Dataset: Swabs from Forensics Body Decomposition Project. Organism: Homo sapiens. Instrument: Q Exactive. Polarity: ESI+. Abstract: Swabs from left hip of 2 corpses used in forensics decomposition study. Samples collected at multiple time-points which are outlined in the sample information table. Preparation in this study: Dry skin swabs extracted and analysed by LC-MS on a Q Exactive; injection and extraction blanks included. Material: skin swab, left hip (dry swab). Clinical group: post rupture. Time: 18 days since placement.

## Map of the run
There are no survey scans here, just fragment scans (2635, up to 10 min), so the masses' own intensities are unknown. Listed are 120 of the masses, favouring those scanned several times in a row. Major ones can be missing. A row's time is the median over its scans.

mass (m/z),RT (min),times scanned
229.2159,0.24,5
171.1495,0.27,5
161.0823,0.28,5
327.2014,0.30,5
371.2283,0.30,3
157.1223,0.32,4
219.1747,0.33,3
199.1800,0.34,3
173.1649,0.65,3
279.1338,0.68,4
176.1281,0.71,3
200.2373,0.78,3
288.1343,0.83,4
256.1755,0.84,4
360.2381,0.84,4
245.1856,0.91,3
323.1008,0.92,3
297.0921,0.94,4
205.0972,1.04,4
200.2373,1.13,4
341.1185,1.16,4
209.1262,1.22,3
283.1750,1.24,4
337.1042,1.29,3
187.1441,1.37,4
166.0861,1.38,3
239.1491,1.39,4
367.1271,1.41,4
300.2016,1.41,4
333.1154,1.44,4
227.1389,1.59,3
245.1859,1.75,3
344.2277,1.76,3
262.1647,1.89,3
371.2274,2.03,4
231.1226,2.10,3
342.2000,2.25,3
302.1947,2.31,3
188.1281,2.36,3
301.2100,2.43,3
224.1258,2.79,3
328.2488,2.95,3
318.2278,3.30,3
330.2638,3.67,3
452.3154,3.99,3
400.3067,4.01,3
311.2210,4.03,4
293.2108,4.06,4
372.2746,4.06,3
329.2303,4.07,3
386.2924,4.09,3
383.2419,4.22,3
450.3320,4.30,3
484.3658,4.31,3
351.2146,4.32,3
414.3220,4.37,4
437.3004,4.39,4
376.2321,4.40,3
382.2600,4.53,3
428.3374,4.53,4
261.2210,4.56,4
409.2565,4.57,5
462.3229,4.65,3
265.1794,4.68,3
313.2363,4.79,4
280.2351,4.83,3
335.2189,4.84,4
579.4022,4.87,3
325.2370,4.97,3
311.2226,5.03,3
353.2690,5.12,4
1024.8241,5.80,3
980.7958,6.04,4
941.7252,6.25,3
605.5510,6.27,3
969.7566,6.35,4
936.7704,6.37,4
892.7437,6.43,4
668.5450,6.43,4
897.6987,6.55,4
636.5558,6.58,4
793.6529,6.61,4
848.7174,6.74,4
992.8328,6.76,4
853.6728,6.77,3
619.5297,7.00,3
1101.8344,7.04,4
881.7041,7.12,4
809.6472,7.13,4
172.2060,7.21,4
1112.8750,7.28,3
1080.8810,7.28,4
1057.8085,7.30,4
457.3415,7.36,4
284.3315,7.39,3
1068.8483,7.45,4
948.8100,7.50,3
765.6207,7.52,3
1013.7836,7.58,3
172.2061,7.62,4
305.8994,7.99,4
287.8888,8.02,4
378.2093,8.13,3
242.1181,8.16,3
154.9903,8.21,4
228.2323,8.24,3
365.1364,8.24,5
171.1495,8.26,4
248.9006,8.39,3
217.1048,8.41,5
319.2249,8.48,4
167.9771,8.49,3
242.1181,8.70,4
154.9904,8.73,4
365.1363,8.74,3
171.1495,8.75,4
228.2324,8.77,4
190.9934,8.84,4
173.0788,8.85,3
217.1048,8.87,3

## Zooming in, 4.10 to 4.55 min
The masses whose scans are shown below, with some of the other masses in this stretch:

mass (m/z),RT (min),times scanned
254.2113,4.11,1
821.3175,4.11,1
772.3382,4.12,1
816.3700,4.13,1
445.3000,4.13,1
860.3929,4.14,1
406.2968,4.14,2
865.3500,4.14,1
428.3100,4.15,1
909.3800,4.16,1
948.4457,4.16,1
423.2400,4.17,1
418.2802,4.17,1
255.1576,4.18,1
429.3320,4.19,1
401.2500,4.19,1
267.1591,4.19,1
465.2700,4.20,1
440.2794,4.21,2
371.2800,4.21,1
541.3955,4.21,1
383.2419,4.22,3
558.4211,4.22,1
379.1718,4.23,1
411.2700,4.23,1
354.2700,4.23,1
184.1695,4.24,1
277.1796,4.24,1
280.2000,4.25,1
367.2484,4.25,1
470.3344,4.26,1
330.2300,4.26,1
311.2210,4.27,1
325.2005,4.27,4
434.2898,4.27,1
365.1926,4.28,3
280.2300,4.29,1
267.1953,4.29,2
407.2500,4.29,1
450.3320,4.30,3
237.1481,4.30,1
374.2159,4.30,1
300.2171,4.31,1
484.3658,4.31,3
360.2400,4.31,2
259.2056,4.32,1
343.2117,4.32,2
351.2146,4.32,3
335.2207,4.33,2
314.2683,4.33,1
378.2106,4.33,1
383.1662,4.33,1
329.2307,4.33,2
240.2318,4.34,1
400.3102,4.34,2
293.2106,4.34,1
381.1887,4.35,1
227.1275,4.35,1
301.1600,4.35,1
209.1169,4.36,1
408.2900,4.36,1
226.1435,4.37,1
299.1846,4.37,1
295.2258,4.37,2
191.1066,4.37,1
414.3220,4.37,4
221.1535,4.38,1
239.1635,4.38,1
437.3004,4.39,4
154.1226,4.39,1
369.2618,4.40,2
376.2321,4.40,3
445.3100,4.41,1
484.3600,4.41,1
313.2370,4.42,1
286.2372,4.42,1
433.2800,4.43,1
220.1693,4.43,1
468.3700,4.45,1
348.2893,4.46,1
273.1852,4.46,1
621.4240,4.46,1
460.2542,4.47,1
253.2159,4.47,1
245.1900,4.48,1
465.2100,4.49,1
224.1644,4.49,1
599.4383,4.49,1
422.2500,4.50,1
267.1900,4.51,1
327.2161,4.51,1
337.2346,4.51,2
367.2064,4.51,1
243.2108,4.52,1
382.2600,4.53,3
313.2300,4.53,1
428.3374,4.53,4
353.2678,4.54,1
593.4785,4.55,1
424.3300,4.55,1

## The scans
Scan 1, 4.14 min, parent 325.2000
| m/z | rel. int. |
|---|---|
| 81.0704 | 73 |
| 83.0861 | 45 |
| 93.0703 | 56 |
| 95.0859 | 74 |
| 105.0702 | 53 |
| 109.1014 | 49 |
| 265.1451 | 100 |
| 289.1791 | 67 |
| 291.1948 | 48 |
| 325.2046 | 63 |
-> Precursor loses 2 H2O to 289.1791. Fragments with one fitting formula: 109.1014 C8H13+, 105.0702 C8H9+, 95.0859 C7H11+, 93.0703 C7H9+, 83.0861 C6H11+, 81.0704 C6H9+.

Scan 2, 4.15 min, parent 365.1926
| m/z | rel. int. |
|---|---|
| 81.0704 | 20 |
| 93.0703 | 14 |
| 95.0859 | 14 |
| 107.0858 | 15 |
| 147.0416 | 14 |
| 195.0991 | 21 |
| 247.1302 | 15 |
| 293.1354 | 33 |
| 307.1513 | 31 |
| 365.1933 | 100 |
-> Ion formula probably C18H30NaO6+. Estimated probability 0.59.
Peaks: m/z 365.1933 precursor | m/z 307.1513 C15H24NaO5+ (loss of C3H6O) | m/z 293.1354 C14H22NaO5+ (loss of C4H8O) | m/z 247.1302 C13H20NaO3+ (loss of C5H10O3) | m/z 195.0991 C9H16NaO3+ (loss of C9H14O3) | m/z 147.0416 C7H8NaO2+ | m/z 107.0858 C8H11+ | m/z 95.0859 C7H11+ | m/z 93.0703 C7H9+ | m/z 81.0704 C6H9+

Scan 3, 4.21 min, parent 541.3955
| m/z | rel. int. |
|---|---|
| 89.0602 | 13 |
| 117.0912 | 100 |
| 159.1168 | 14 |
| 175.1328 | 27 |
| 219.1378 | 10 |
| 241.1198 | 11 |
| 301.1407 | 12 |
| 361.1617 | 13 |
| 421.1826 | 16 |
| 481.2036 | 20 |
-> [M+H]+ of C27H56O10, probably PPG (9), CC(O)COC(C)COC(C)COC(C)COC(C)COC(C)COC(C)COC(C)COC(C)CO. Estimated probability 0.82. Class: Organooxygen compounds.
Peaks: m/z 219.1378 C14H19O2+ | m/z 175.1328 C9H19O3+ | m/z 159.1168 C12H15+ | m/z 117.0912 C6H13O2+ | m/z 89.0602 C4H9O2+ (*COC(C)CO)
Candidates for C27H56O10 [M+H]+, with the chance of each: PPG (9), CC(O)COC(C)COC(C)COC(C)COC(C)COC(C)COC(C)COC(C)COC(C)CO 82% | not listed 18%

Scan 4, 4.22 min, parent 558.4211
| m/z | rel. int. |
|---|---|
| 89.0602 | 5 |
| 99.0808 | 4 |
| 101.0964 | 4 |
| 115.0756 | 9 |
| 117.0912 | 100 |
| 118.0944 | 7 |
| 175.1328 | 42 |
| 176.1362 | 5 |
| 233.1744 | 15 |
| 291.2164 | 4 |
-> Comes out with scan 3, and together they fit one molecule, C27H56O10, as [M+H]+ there and [M+NH4]+ here. Tentatively PPG (9), CC(O)COC(C)COC(C)COC(C)COC(C)COC(C)COC(C)COC(C)COC(C)CO (C27H56O10, [M+NH4]+). Estimated probability 0.66. Class: Organooxygen compounds.
Peaks: m/z 233.1744 C12H25O4+ | m/z 175.1328 C9H19O3+ | m/z 117.0912 C6H13O2+ | m/z 115.0756 C6H11O2+ | m/z 99.0808 C6H11O+ | m/z 89.0602 C4H9O2+
Candidates for C27H56O10 [M+NH4]+, with the chance of each: PPG (9), CC(O)COC(C)COC(C)COC(C)COC(C)COC(C)COC(C)COC(C)COC(C)CO 66% | not listed 34%

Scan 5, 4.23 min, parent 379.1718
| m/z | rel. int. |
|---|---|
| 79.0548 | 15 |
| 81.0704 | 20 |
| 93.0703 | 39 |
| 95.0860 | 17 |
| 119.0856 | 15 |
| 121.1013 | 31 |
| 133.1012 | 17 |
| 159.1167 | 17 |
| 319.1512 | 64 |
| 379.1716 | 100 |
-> C18H28NaO7+; most likely C18H28O7 as [M+Na]+. No structure assigned. Estimated probability 0.92. Class: Carboxylic acids and derivatives. A better scan would help confirm this.
Peaks: m/z 379.1716 precursor | m/z 319.1512 C16H24NaO5+ (loss of C2H4O2) | m/z 159.1167 C12H15+ | m/z 133.1012 C10H13+ | m/z 119.0856 C9H11+ | m/z 95.0860 C7H11+ | m/z 93.0703 C7H9+ | m/z 81.0704 C6H9+ | m/z 79.0548 C6H7+

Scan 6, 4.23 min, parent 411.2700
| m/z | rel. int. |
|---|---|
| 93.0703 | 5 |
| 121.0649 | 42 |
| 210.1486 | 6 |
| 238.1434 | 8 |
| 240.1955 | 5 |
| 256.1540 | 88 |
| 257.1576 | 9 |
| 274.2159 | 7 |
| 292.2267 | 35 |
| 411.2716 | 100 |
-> Fragments with one fitting formula: 121.0649 C8H9O+, 93.0703 C7H9+.

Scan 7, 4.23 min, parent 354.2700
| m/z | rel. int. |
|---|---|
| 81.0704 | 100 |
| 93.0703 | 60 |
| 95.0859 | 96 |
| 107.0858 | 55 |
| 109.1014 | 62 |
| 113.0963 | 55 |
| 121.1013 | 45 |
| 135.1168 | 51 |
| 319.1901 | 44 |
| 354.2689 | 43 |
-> Fragments with one fitting formula: 135.1168 C10H15+, 113.0963 C7H13O+, 109.1014 C8H13+, 107.0858 C8H11+, 95.0859 C7H11+, 93.0703 C7H9+, 81.0704 C6H9+.

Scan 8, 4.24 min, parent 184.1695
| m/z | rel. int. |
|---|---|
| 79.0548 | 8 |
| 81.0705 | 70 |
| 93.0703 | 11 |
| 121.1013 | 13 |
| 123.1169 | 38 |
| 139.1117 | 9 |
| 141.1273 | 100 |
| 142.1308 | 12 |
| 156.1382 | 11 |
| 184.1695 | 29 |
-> Ion formula probably C11H22NO+. Estimated probability 0.55.
Peaks: m/z 184.1695 precursor | m/z 156.1382 C9H18NO+ (loss of C2H4) | m/z 141.1273 C9H17O+ (loss of C2H5N) | m/z 139.1117 C9H15O+ (loss of C2H7N) | m/z 123.1169 C9H15+ (loss of C2H7NO) | m/z 93.0703 C7H9+ | m/z 81.0705 C6H9+ (loss of C5H13NO) | m/z 79.0548 C6H7+

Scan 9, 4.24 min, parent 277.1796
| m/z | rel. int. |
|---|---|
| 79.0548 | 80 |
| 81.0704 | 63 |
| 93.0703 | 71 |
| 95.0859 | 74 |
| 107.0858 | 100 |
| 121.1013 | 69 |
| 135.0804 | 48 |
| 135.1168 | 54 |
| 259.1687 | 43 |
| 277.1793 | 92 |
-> Ion formula C17H25O3+; adduct and structure open. Estimated probability 0.99.
Peaks: m/z 277.1793 precursor | m/z 259.1687 C17H23O2+ (loss of H2O) | m/z 135.1168 C10H15+ (loss of C7H10O3) | m/z 135.0804 C9H11O+ (loss of C8H14O2) | m/z 107.0858 C8H11+ (loss of C9H14O3) | m/z 95.0859 C7H11+ (loss of C10H14O3) | m/z 93.0703 C7H9+ (loss of C10H16O3) | m/z 81.0704 C6H9+ (loss of C11H16O3) | m/z 79.0548 C6H7+ (loss of C11H18O3)

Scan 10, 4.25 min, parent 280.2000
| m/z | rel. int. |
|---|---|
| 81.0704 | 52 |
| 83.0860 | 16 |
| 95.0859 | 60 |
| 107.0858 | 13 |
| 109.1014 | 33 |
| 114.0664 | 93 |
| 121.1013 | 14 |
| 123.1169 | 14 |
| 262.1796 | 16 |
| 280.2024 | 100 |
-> Fragments with one fitting formula: 123.1169 C9H15+, 114.0664 C4H8N3O+, 109.1014 C8H13+, 95.0859 C7H11+, 83.0860 C6H11+, 81.0704 C6H9+.

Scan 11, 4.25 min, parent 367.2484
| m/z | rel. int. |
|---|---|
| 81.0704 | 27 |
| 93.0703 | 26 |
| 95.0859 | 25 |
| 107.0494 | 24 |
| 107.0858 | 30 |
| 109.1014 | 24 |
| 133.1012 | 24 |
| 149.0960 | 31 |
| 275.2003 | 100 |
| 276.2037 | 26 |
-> Tentatively the lipid MG 18:4;O (C21H34O5, [M+H]+). Estimated probability 0.67.
Peaks: m/z 275.2003 C18H27O2+ (loss of C3H8O3) | m/z 149.0960 C10H13O+ | m/z 133.1012 C10H13+ | m/z 109.1014 C8H13+ | m/z 107.0858 C8H11+ | m/z 107.0494 C7H7O+ | m/z 95.0859 C7H11+ | m/z 93.0703 C7H9+ | m/z 81.0704 C6H9+

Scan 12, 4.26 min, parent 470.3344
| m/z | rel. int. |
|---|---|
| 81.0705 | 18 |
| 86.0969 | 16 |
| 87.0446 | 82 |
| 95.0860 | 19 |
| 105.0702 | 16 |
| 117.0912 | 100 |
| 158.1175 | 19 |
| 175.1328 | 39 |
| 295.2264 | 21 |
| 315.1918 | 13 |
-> C22H48NO9+; most likely C22H44O9 as [M+NH4]+. No structure assigned. Estimated probability 0.90. Class: Organooxygen compounds.
Peaks: m/z 175.1328 C9H19O3+ | m/z 158.1175 C8H16NO2+ | m/z 117.0912 C6H13O2+ | m/z 105.0702 C8H9+ | m/z 95.0860 C7H11+ | m/z 87.0446 C4H7O2+ | m/z 81.0705 C6H9+

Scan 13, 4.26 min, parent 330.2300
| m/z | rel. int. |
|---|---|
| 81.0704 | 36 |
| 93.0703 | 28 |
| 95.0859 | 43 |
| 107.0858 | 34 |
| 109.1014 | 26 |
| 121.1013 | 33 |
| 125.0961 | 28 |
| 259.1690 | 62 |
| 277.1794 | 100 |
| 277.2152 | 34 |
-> Fragments with one fitting formula: 125.0961 C8H13O+, 109.1014 C8H13+, 107.0858 C8H11+, 95.0859 C7H11+, 93.0703 C7H9+, 81.0704 C6H9+.

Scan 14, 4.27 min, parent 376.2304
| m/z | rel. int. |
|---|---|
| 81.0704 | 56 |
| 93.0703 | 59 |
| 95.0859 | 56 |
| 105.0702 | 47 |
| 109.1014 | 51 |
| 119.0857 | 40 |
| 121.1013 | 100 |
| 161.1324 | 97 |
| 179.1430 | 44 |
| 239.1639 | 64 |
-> C18H34NO7+; most likely C18H30O7 as [M+NH4]+. No structure assigned. Estimated probability 0.95.
Peaks: m/z 239.1639 C14H23O3+ (loss of C4H11NO4) | m/z 179.1430 C12H19O+ (loss of C6H15NO6) | m/z 161.1324 C12H17+ | m/z 119.0857 C9H11+ | m/z 109.1014 C8H13+ | m/z 105.0702 C8H9+ | m/z 95.0859 C7H11+ | m/z 93.0703 C7H9+ | m/z 81.0704 C6H9+

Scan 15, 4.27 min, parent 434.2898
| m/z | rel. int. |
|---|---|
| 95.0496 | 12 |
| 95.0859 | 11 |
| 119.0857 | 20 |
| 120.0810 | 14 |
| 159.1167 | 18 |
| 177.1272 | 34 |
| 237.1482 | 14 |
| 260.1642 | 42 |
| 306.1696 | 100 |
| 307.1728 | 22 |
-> Ion formula C25H40NO5+; adduct and structure open. Estimated probability 0.94.
Peaks: m/z 306.1696 C17H24NO4+ (loss of C8H16O) | m/z 260.1642 C16H22NO2+ (loss of C9H18O3) | m/z 237.1482 C14H21O3+ (loss of C11H19NO2) | m/z 177.1272 C12H17O+ | m/z 159.1167 C12H15+ | m/z 120.0810 C8H10N+ | m/z 119.0857 C9H11+ | m/z 95.0859 C7H11+ | m/z 95.0496 C6H7O+

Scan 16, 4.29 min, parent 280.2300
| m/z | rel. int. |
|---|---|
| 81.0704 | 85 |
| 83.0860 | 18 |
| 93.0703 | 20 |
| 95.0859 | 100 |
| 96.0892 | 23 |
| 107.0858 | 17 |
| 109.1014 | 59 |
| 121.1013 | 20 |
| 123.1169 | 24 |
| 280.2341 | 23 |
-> No annotation.

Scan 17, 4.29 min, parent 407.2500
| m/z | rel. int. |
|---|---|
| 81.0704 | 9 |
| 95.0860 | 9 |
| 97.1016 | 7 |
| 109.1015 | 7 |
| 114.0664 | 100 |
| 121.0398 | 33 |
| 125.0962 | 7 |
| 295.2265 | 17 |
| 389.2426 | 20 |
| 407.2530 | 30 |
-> Fragments with one fitting formula: 125.0962 C8H13O+, 114.0664 C4H8N3O+, 109.1015 C8H13+, 97.1016 C7H13+, 95.0860 C7H11+, 81.0704 C6H9+.

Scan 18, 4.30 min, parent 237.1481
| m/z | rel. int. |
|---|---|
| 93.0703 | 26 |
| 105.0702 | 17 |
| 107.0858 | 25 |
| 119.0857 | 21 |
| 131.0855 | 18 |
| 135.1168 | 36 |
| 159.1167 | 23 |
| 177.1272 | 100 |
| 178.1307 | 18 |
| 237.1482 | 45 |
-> Ion formula C14H21O3+; adduct and structure open. Estimated probability 1.00.
Peaks: m/z 237.1482 precursor | m/z 177.1272 C12H17O+ (loss of C2H4O2) | m/z 159.1167 C12H15+ (loss of C2H6O3) | m/z 135.1168 C10H15+ (loss of C4H6O3) | m/z 131.0855 C10H11+ (loss of C4H10O3) | m/z 119.0857 C9H11+ (loss of C5H10O3) | m/z 107.0858 C8H11+ (loss of C6H10O3) | m/z 105.0702 C8H9+ (loss of C6H12O3) | m/z 93.0703 C7H9+ (loss of C7H12O3)

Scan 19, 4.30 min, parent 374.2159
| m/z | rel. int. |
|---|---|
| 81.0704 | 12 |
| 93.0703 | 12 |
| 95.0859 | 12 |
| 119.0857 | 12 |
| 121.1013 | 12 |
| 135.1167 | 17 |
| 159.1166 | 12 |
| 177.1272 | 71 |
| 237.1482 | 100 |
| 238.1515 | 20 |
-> Appears at about the same time as scan 5, and the two masses fit one molecule, C18H28O7, as [M+Na]+ there and [M+NH4]+ here. That would make the ion C18H32NO7+.
Peaks: m/z 237.1482 C14H21O3+ (loss of C4H11NO4) | m/z 177.1272 C12H17O+ (loss of C6H15NO6) | m/z 159.1166 C12H15+ | m/z 135.1167 C10H15+ | m/z 119.0857 C9H11+ | m/z 95.0859 C7H11+ | m/z 93.0703 C7H9+ | m/z 81.0704 C6H9+

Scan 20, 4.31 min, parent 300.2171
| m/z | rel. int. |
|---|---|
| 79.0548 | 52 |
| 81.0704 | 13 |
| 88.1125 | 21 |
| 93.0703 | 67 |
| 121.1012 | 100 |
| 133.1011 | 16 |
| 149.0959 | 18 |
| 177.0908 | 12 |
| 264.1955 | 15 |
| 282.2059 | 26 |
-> C16H30NO4+; most likely C16H29NO4 as [M+H]+. No structure assigned. Estimated probability 0.85.
Peaks: m/z 282.2059 C16H28NO3+ (loss of H2O) | m/z 264.1955 C16H26NO2+ (loss of 2 H2O) | m/z 149.0959 C10H13O+ | m/z 133.1011 C10H13+ | m/z 93.0703 C7H9+ | m/z 88.1125 C5H14N+ | m/z 81.0704 C6H9+ | m/z 79.0548 C6H7+

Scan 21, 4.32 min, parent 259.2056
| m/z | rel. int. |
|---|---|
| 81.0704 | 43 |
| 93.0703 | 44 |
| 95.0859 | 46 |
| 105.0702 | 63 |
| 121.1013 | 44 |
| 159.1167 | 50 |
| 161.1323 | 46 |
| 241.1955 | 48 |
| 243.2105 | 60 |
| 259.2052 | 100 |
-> Ion formula C18H27O+; adduct and structure open. Estimated probability 1.00. Class: Fatty Acyls.
Peaks: m/z 259.2052 precursor | m/z 241.1955 C18H25+ (loss of H2O) | m/z 161.1323 C12H17+ (loss of C6H10O) | m/z 159.1167 C12H15+ (loss of C6H12O) | m/z 105.0702 C8H9+ (loss of C10H18O) | m/z 95.0859 C7H11+ (loss of C11H16O) | m/z 93.0703 C7H9+ (loss of C11H18O) | m/z 81.0704 C6H9+ (loss of C12H18O)

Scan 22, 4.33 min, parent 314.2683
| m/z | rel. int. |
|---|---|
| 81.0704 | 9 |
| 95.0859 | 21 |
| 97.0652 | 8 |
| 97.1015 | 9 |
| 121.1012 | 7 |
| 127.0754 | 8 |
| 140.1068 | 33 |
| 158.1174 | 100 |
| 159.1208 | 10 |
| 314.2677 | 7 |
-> C18H36NO3+; most likely C18H35NO3 as [M+H]+. No structure assigned. Estimated probability 0.77.
Peaks: m/z 314.2677 precursor | m/z 158.1174 C8H16NO2+ (loss of C10H20O) | m/z 140.1068 C8H14NO+ (loss of C10H22O2) | m/z 127.0754 C7H11O2+ (loss of C11H25NO) | m/z 97.1015 C7H13+ | m/z 97.0652 C6H9O+ | m/z 95.0859 C7H11+ | m/z 81.0704 C6H9+

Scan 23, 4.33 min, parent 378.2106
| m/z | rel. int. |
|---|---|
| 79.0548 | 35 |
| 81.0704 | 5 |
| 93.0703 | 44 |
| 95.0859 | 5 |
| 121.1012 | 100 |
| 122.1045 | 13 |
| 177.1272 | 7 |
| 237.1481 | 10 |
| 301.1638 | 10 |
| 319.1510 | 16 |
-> C17H32NO8+; most likely C17H28O8 as [M+NH4]+. No structure assigned. Estimated probability 0.98. Class: Carboxylic acids and derivatives.
Peaks: m/z 301.1638 C15H25O6+ (loss of C2H7NO2) | m/z 237.1481 C14H21O3+ | m/z 177.1272 C12H17O+ | m/z 95.0859 C7H11+ | m/z 93.0703 C7H9+ | m/z 81.0704 C6H9+ | m/z 79.0548 C6H7+
Candidates for C17H28O8 [M+NH4]+, with the chance of each: 4,6,8-triacetyloxynonan-2-yl acetate, CC(=O)OC(C)CC(CC(CC(C)OC(C)=O)OC(C)=O)OC(C)=O 21% | [5-acetyloxy-3,3-bis(2-acetyloxyethyl)pentyl] acetate, CC(=O)OCCC(CCOC(C)=O)(CCOC(C)=O)CCOC(C)=O 14% | [(2R,3R,4R,5S)-3,4,5-triacetyloxynonan-2-yl] acetate, CCCCC(OC(C)=O)C(OC(C)=O)C(OC(C)=O)C(C)OC(C)=O 6% | not listed 59%

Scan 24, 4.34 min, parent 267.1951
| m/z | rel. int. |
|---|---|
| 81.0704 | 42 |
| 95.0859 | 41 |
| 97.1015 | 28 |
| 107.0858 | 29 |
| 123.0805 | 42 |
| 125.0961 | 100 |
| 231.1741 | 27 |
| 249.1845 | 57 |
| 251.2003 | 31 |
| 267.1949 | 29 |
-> Ion formula C16H27O3+; adduct and structure open. Estimated probability 1.00.
Peaks: m/z 267.1949 precursor | m/z 249.1845 C16H25O2+ (loss of H2O) | m/z 231.1741 C16H23O+ (loss of 2 H2O) | m/z 125.0961 C8H13O+ (loss of C8H14O2) | m/z 123.0805 C8H11O+ (loss of C8H16O2) | m/z 107.0858 C8H11+ (loss of C8H16O3) | m/z 97.1015 C7H13+ (loss of C9H14O3) | m/z 95.0859 C7H11+ (loss of C9H16O3) | m/z 81.0704 C6H9+ (loss of C10H18O3)

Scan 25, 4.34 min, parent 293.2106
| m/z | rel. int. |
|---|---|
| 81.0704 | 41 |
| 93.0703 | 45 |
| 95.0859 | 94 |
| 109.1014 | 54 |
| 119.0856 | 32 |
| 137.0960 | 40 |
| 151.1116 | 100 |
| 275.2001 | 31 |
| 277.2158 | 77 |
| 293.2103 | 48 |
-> Ion formula C18H29O3+; adduct and structure open. Estimated probability 1.00. Class: Fatty Acyls.
Peaks: m/z 293.2103 precursor | m/z 275.2001 C18H27O2+ (loss of H2O) | m/z 151.1116 C10H15O+ (loss of C8H14O2) | m/z 137.0960 C9H13O+ (loss of C9H16O2) | m/z 119.0856 C9H11+ (loss of C9H18O3) | m/z 109.1014 C8H13+ (loss of C10H16O3) | m/z 95.0859 C7H11+ (loss of C11H18O3) | m/z 93.0703 C7H9+ | m/z 81.0704 C6H9+

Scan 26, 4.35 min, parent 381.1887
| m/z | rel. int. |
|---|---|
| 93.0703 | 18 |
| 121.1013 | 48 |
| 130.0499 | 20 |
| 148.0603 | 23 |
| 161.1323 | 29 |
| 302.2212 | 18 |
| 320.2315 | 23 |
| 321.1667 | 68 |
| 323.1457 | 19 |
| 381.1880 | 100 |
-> Appears at about the same time as scan 14, and the two masses fit one molecule, C18H30O7, as [M+NH4]+ there and [M+Na]+ here. The ion is then C18H30NaO7+.
Peaks: m/z 381.1880 precursor | m/z 323.1457 C15H24NaO6+ (loss of C3H6O) | m/z 321.1667 C16H26NaO5+ (loss of C2H4O2) | m/z 161.1323 C12H17+ | m/z 93.0703 C7H9+

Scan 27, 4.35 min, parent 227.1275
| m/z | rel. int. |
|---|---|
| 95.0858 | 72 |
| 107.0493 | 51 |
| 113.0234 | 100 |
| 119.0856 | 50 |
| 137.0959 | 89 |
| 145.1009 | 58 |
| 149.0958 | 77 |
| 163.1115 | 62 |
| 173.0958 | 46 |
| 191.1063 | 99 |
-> C12H19O4+; most likely C12H18O4 as [M+H]+. No structure assigned. Estimated probability 0.89.
Peaks: m/z 191.1063 C12H15O2+ (loss of 2 H2O) | m/z 173.0958 C12H13O+ (loss of 3 H2O) | m/z 163.1115 C11H15O+ (loss of CH2O2 + H2O) | m/z 149.0958 C10H13O+ (loss of C2H6O3) | m/z 145.1009 C11H13+ | m/z 137.0959 C9H13O+ (loss of C3H6O3) | m/z 119.0856 C9H11+ (loss of C3H8O4) | m/z 113.0234 C5H5O3+ (loss of C7H14O) | m/z 107.0493 C7H7O+ (loss of C5H12O3) | m/z 95.0858 C7H11+ (loss of C5H8O4)

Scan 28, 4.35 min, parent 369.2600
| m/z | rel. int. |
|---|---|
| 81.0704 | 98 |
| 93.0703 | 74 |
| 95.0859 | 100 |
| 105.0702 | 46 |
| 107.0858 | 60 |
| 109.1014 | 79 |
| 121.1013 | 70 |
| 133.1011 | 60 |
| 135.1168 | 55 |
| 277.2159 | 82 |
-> Fragments with one fitting formula: 135.1168 C10H15+, 133.1011 C10H13+, 109.1014 C8H13+, 107.0858 C8H11+, 105.0702 C8H9+, 95.0859 C7H11+, 93.0703 C7H9+, 81.0704 C6H9+. Ranked ion formulas (unconfirmed): C19H38NaO5+, score 0.09.

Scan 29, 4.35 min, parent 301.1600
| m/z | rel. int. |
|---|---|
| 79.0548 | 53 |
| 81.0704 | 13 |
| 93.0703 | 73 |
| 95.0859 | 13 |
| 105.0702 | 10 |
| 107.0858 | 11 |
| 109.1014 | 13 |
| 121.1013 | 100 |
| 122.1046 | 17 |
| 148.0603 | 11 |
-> Fragments with one fitting formula: 109.1014 C8H13+, 107.0858 C8H11+, 105.0702 C8H9+, 95.0859 C7H11+, 93.0703 C7H9+, 81.0704 C6H9+, 79.0548 C6H7+. Ranked ion formulas (unconfirmed): C10H25N2O8+, score 0.09.

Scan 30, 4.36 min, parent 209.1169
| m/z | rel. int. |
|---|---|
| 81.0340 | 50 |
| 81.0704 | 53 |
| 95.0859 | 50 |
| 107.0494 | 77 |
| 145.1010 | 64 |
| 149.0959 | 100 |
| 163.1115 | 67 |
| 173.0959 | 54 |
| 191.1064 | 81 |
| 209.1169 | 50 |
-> Appears at about the same time as scan 27, and the two masses fit one molecule, C12H18O4, as [M+H]+ there and [M+H-H2O]+ here. So this ion is probably C12H17O3+.
Peaks: m/z 209.1169 precursor | m/z 191.1064 C12H15O2+ (loss of H2O) | m/z 173.0959 C12H13O+ (loss of 2 H2O) | m/z 163.1115 C11H15O+ (loss of CH2O2) | m/z 149.0959 C10H13O+ (loss of C2H4O2) | m/z 145.1010 C11H13+ (loss of CH2O2 + H2O) | m/z 107.0494 C7H7O+ (loss of C5H10O2) | m/z 95.0859 C7H11+ (loss of C5H6O3) | m/z 81.0704 C6H9+ (loss of C6H8O3) | m/z 81.0340 C5H5O+ (loss of C7H12O2)

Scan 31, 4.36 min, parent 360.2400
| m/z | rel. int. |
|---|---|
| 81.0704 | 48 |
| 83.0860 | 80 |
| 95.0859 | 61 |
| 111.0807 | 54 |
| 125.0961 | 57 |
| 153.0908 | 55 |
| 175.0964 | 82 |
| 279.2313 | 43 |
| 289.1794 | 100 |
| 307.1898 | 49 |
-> Ion formula probably C18H34NO6+. Estimated probability 0.74.
Peaks: m/z 307.1898 C18H27O4+ (loss of 2 H2O + NH3) | m/z 289.1794 C18H25O3+ | m/z 175.0964 C8H15O4+ (loss of C10H19NO2) | m/z 153.0908 C9H13O2+ | m/z 125.0961 C8H13O+ | m/z 111.0807 C7H11O+ | m/z 95.0859 C7H11+ | m/z 83.0860 C6H11+ | m/z 81.0704 C6H9+

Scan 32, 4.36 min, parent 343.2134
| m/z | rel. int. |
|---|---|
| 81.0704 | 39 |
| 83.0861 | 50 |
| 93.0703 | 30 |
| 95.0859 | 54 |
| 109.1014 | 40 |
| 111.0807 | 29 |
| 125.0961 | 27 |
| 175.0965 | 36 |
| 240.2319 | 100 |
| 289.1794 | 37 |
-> Fragments with one fitting formula: 125.0961 C8H13O+, 111.0807 C7H11O+, 109.1014 C8H13+, 95.0859 C7H11+, 93.0703 C7H9+, 83.0861 C6H11+, 81.0704 C6H9+.

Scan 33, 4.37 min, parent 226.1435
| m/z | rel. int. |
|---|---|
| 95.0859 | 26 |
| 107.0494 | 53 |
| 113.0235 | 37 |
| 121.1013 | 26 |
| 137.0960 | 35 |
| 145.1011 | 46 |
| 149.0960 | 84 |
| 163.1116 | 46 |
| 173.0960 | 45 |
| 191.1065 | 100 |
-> Ion formula C12H20NO3+; adduct and structure open. Estimated probability 0.99.
Peaks: m/z 191.1065 C12H15O2+ (loss of H2O + NH3) | m/z 173.0960 C12H13O+ (loss of 2 H2O + NH3) | m/z 163.1116 C11H15O+ (loss of CH5NO2) | m/z 149.0960 C10H13O+ (loss of C2H7NO2) | m/z 145.1011 C11H13+ | m/z 137.0960 C9H13O+ (loss of C3H7NO2) | m/z 113.0235 C5H5O3+ (loss of C7H15N) | m/z 107.0494 C7H7O+ (loss of C5H13NO2) | m/z 95.0859 C7H11+ (loss of C5H9NO3)

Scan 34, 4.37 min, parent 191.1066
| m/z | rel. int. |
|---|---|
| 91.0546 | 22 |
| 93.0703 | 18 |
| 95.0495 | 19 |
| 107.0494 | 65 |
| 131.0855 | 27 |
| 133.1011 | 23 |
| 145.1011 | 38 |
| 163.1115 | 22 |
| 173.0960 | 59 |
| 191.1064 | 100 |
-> Comes out with scan 27, and the two masses fit one molecule, C12H18O4, as [M+H]+ there and [M+H-2H2O]+ here. So this ion is probably C12H15O2+.
Peaks: m/z 191.1064 precursor | m/z 173.0960 C12H13O+ (loss of H2O) | m/z 163.1115 C11H15O+ (loss of CO) | m/z 145.1011 C11H13+ (loss of CH2O2) | m/z 133.1011 C10H13+ (loss of C2H2O2) | m/z 131.0855 C10H11+ (loss of C2H4O2) | m/z 107.0494 C7H7O+ (loss of C5H8O) | m/z 95.0495 C6H7O+ (loss of C6H8O) | m/z 93.0703 C7H9+ (loss of C5H6O2) | m/z 91.0546 C7H7+ (loss of C5H8O2)

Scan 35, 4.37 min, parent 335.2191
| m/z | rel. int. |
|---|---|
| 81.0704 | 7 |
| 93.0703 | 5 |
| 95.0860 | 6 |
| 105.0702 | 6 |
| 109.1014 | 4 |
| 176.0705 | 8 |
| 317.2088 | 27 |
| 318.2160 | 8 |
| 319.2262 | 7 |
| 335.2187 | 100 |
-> Tentatively the lipid FA 18:2;O2 (C18H32O4, [M+Na]+). Estimated probability 0.58.
Peaks: m/z 335.2187 precursor | m/z 317.2088 C18H30NaO3+ (loss of H2O) | m/z 109.1014 C8H13+ | m/z 105.0702 C8H9+ | m/z 95.0860 C7H11+ | m/z 93.0703 C7H9+ | m/z 81.0704 C6H9+

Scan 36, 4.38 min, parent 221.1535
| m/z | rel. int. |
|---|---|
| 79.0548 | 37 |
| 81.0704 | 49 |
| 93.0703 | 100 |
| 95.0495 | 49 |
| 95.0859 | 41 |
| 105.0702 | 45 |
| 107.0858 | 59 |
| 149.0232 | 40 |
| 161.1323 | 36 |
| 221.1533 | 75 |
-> Ion formula C14H21O2+; adduct and structure open. Estimated probability 1.00.
Peaks: m/z 221.1533 precursor | m/z 161.1323 C12H17+ (loss of C2H4O2) | m/z 107.0858 C8H11+ (loss of C6H10O2) | m/z 105.0702 C8H9+ (loss of C6H12O2) | m/z 95.0859 C7H11+ (loss of C7H10O2) | m/z 95.0495 C6H7O+ (loss of C8H14O) | m/z 93.0703 C7H9+ (loss of C7H12O2) | m/z 81.0704 C6H9+ (loss of C8H12O2) | m/z 79.0548 C6H7+ (loss of C8H14O2)

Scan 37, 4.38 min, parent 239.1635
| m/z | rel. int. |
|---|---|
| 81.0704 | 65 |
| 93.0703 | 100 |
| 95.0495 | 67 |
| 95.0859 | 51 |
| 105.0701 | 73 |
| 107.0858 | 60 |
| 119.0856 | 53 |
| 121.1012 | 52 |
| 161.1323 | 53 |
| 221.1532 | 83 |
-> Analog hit: 8-[3-oxo-2-[(E)-pent-2-enyl]cyclopenten-1-yl]octanoic acid | CCC=CCC1=C(CCCCCCCC(=O)O)CCC1=O | [M+H]+ | delta -54.0470 | -C4H6. Formula C14H22O3, [M+H]+. The formula is firmer than the structure.
Peaks: m/z 221.1532 C14H21O2+ (loss of H2O) | m/z 119.0856 C9H11+ (loss of C5H12O3) | m/z 107.0858 C8H11+ (loss of C6H12O3) | m/z 105.0701 C8H9+ (loss of C6H14O3) | m/z 95.0859 C7H11+ (loss of C7H12O3) | m/z 95.0495 C6H7O+ (loss of C8H16O2) | m/z 93.0703 C7H9+ (loss of C7H14O3) | m/z 81.0704 C6H9+ (loss of C8H14O3)

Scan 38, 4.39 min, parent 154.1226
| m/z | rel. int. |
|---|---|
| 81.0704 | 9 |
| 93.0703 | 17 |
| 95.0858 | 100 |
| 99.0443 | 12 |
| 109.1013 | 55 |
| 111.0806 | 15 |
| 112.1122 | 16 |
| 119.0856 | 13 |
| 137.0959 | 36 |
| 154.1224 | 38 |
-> Ion formula C9H16NO+; adduct and structure open. May be an in-source fragment. Estimated probability 1.00.
Peaks: m/z 154.1224 precursor | m/z 137.0959 C9H13O+ (loss of NH3) | m/z 119.0856 C9H11+ (loss of H2O + NH3) | m/z 112.1122 C7H14N+ (loss of C2H2O) | m/z 111.0806 C7H11O+ (loss of C2H5N) | m/z 109.1013 C8H13+ (loss of CH3NO) | m/z 95.0858 C7H11+ (loss of C2H5NO) | m/z 93.0703 C7H9+ (loss of C2H7NO) | m/z 81.0704 C6H9+ (loss of C3H7NO)

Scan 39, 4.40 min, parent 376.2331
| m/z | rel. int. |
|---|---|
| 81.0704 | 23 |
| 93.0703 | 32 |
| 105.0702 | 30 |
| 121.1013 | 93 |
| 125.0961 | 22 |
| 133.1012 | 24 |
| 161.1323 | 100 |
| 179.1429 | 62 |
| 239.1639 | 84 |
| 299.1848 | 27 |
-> C18H34NO7+; most likely C18H30O7 as [M+NH4]+. No structure assigned. Estimated probability 0.99.
Peaks: m/z 299.1848 C16H27O5+ (loss of C2H7NO2) | m/z 239.1639 C14H23O3+ (loss of C4H11NO4) | m/z 179.1429 C12H19O+ (loss of C6H15NO6) | m/z 161.1323 C12H17+ | m/z 133.1012 C10H13+ | m/z 125.0961 C8H13O+ | m/z 105.0702 C8H9+ | m/z 93.0703 C7H9+ | m/z 81.0704 C6H9+

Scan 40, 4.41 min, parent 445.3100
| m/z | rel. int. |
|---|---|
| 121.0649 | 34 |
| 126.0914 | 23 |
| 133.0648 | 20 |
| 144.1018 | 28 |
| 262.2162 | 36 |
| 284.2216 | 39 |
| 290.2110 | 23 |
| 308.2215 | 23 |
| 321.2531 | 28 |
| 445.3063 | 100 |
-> Fragments with one fitting formula: 126.0914 C7H12NO+, 121.0649 C8H9O+.

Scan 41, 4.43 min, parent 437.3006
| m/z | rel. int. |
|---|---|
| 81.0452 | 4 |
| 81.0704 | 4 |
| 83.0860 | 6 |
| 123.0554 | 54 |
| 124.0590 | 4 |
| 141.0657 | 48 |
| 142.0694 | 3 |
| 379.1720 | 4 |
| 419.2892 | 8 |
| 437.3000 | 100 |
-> C24H41N2O5+; most likely C24H40N2O5 as [M+H]+. No structure assigned. Estimated probability 0.76.
Peaks: m/z 437.3000 precursor | m/z 141.0657 C6H9N2O2+ | m/z 123.0554 C6H7N2O+ | m/z 83.0860 C6H11+ | m/z 81.0704 C6H9+ | m/z 81.0452 C4H5N2+

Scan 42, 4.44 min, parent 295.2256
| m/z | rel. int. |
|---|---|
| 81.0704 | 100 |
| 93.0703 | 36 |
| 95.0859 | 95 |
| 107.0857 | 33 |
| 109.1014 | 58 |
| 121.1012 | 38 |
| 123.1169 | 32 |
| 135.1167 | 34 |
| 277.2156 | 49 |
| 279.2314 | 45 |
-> Ion formula C18H31O3+; adduct and structure open. Estimated probability 1.00.
Peaks: m/z 277.2156 C18H29O2+ (loss of H2O) | m/z 135.1167 C10H15+ (loss of C8H16O3) | m/z 123.1169 C9H15+ (loss of C9H16O3) | m/z 109.1014 C8H13+ (loss of C10H18O3) | m/z 107.0857 C8H11+ (loss of C10H20O3) | m/z 95.0859 C7H11+ | m/z 93.0703 C7H9+ | m/z 81.0704 C6H9+

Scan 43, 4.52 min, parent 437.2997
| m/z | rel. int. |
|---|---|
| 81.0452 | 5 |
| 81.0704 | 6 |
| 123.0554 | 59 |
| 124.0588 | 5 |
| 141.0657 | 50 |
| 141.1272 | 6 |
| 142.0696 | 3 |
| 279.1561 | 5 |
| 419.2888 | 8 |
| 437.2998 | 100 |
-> C24H41N2O5+; most likely C24H40N2O5 as [M+H]+. No structure assigned. Estimated probability 0.76.
Peaks: m/z 437.2998 precursor | m/z 141.1272 C9H17O+ | m/z 141.0657 C6H9N2O2+ | m/z 123.0554 C6H7N2O+ | m/z 81.0704 C6H9+ | m/z 81.0452 C4H5N2+

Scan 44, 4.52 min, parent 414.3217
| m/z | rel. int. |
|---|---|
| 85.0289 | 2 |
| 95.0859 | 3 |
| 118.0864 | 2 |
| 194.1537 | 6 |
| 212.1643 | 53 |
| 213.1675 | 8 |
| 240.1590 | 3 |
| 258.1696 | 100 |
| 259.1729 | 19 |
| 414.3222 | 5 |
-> Ranked ion formulas (unconfirmed): C23H44NO5+, score 0.75. If right, neutral C23H43NO5, [M+H]+. If C23H44NO5+: fragments: 258.1696 C13H24NO4+, 212.1643 C12H22NO2+, 194.1537 C12H20NO+.

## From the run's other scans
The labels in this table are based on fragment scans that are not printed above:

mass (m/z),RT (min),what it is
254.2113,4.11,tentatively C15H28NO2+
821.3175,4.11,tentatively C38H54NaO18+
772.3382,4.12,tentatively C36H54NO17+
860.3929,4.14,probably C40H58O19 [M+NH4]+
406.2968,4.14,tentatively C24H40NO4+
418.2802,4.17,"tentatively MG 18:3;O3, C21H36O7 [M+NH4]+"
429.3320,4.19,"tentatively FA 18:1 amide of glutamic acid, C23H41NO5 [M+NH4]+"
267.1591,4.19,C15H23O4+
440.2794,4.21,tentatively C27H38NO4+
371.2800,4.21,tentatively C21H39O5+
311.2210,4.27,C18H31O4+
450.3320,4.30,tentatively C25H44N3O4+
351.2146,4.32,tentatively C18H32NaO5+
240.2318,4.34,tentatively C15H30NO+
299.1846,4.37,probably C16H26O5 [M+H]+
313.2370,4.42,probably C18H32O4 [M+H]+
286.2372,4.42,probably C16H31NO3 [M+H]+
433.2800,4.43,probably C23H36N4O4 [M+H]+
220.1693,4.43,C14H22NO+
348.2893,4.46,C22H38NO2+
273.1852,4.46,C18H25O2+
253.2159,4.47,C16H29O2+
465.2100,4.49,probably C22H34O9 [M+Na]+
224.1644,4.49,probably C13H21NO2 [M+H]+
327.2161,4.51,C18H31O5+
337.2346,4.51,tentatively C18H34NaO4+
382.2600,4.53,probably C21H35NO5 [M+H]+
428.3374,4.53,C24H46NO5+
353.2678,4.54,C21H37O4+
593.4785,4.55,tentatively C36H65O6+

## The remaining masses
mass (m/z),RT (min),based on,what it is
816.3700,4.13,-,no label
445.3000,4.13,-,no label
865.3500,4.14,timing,probably [M+Na]+ of the molecule that gives 860.3929 (C40H58O19)
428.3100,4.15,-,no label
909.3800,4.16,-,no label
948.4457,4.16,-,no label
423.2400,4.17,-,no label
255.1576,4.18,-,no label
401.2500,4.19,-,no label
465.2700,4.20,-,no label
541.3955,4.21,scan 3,"likely PPG (9), C27H56O10 [M+H]+, usually a lab contaminant"
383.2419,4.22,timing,probably [M+H-H2O]+ of the molecule that gives 418.2802 (tentatively MG 18:3;O3)
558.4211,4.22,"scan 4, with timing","probably [M+NH4]+ of the molecule that gives 541.3955 (likely PPG (9)), usually a lab contaminant"
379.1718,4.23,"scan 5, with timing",probably [M+Na]+ of the molecule that gives 374.2159 (C18H28O7)
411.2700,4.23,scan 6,no label
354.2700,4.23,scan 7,no label
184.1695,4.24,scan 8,tentatively C11H22NO+
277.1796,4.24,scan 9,C17H25O3+
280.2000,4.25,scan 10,no label
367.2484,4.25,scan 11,"tentatively MG 18:4;O, C21H34O5 [M+H]+"
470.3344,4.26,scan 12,probably C22H44O9 [M+NH4]+
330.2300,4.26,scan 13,no label
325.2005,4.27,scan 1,no label
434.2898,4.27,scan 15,C25H40NO5+
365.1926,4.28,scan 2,tentatively C18H30NaO6+
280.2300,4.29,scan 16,no label
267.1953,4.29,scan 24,C16H27O3+
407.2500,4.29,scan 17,no label
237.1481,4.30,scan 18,C14H21O3+
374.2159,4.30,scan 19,probably C18H28O7 [M+NH4]+
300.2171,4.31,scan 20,probably C16H29NO4 [M+H]+
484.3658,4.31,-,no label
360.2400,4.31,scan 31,tentatively C18H34NO6+
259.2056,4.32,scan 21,C18H27O+
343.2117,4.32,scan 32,no label
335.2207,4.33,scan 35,"tentatively FA 18:2;O2, C18H32O4 [M+Na]+"
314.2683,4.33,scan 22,probably C18H35NO3 [M+H]+
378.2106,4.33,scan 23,probably C17H28O8 [M+NH4]+
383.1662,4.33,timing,probably [M+Na]+ of the molecule that gives 378.2106 (C17H28O8)
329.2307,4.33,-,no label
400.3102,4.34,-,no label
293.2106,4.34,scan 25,C18H29O3+
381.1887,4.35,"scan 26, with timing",probably [M+Na]+ of the molecule that gives 376.2321 (C18H30O7)
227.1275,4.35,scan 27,probably C12H18O4 [M+H]+
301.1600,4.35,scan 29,no label
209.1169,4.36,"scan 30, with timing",probably [M+H-H2O]+ of the molecule that gives 227.1275 (C12H18O4)
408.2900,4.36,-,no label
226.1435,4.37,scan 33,C12H20NO3+
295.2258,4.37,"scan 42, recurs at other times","C18H31O3+ (perhaps background, or a peak's tail)"
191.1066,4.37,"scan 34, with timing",probably [M+H-2H2O]+ of the molecule that gives 227.1275 (C12H18O4)
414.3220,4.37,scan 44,no label
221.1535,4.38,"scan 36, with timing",probably [M+H-H2O]+ of the molecule that gives 239.1635 (C14H22O3)
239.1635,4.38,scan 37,probably C14H22O3 [M+H]+
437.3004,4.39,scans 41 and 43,probably C24H40N2O5 [M+H]+
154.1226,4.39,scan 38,C9H16NO+
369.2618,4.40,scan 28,no label
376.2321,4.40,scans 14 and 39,probably C18H30O7 [M+NH4]+
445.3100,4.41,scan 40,no label
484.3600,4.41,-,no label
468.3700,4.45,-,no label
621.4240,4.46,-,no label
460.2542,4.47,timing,probably [M+NH4]+ of the molecule that gives 465.2100 (C22H34O9)
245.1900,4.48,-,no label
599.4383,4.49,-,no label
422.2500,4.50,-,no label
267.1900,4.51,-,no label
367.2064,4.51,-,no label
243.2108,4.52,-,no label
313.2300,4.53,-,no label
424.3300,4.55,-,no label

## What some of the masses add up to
- At 4.14 min, 2 masses probably come from one molecule, C40H58O19: 860.3929 [M+NH4]+ and 865.3500 [M+Na]+.
- At 4.17 min, 2 masses probably come from one molecule, tentatively MG 18:3;O3 (C21H36O7): 418.2802 [M+NH4]+ and 383.2419 [M+H-H2O]+.
- At 4.21 min, 2 masses probably come from one molecule, likely PPG (9) (C27H56O10), usually a lab contaminant: 541.3955 [M+H]+ and 558.4211 [M+NH4]+.
- At 4.30 min, 2 masses probably come from one molecule, C18H28O7: 374.2159 [M+NH4]+ and 379.1718 [M+Na]+.
- At 4.33 min, 2 masses probably come from one molecule, C17H28O8: 378.2106 [M+NH4]+ and 383.1662 [M+Na]+.
- At 4.35 min, 3 masses probably come from one molecule, C12H18O4: 227.1275 [M+H]+, 209.1169 [M+H-H2O]+ and 191.1066 [M+H-2H2O]+.
- At 4.38 min, 2 masses probably come from one molecule, C14H22O3: 239.1635 [M+H]+ and 221.1535 [M+H-H2O]+.
- At 4.40 min, 2 masses probably come from one molecule, C18H30O7: 376.2321 [M+NH4]+ and 381.1887 [M+Na]+.
- At 4.49 min, 2 masses probably come from one molecule, C22H34O9: 465.2100 [M+Na]+ and 460.2542 [M+NH4]+.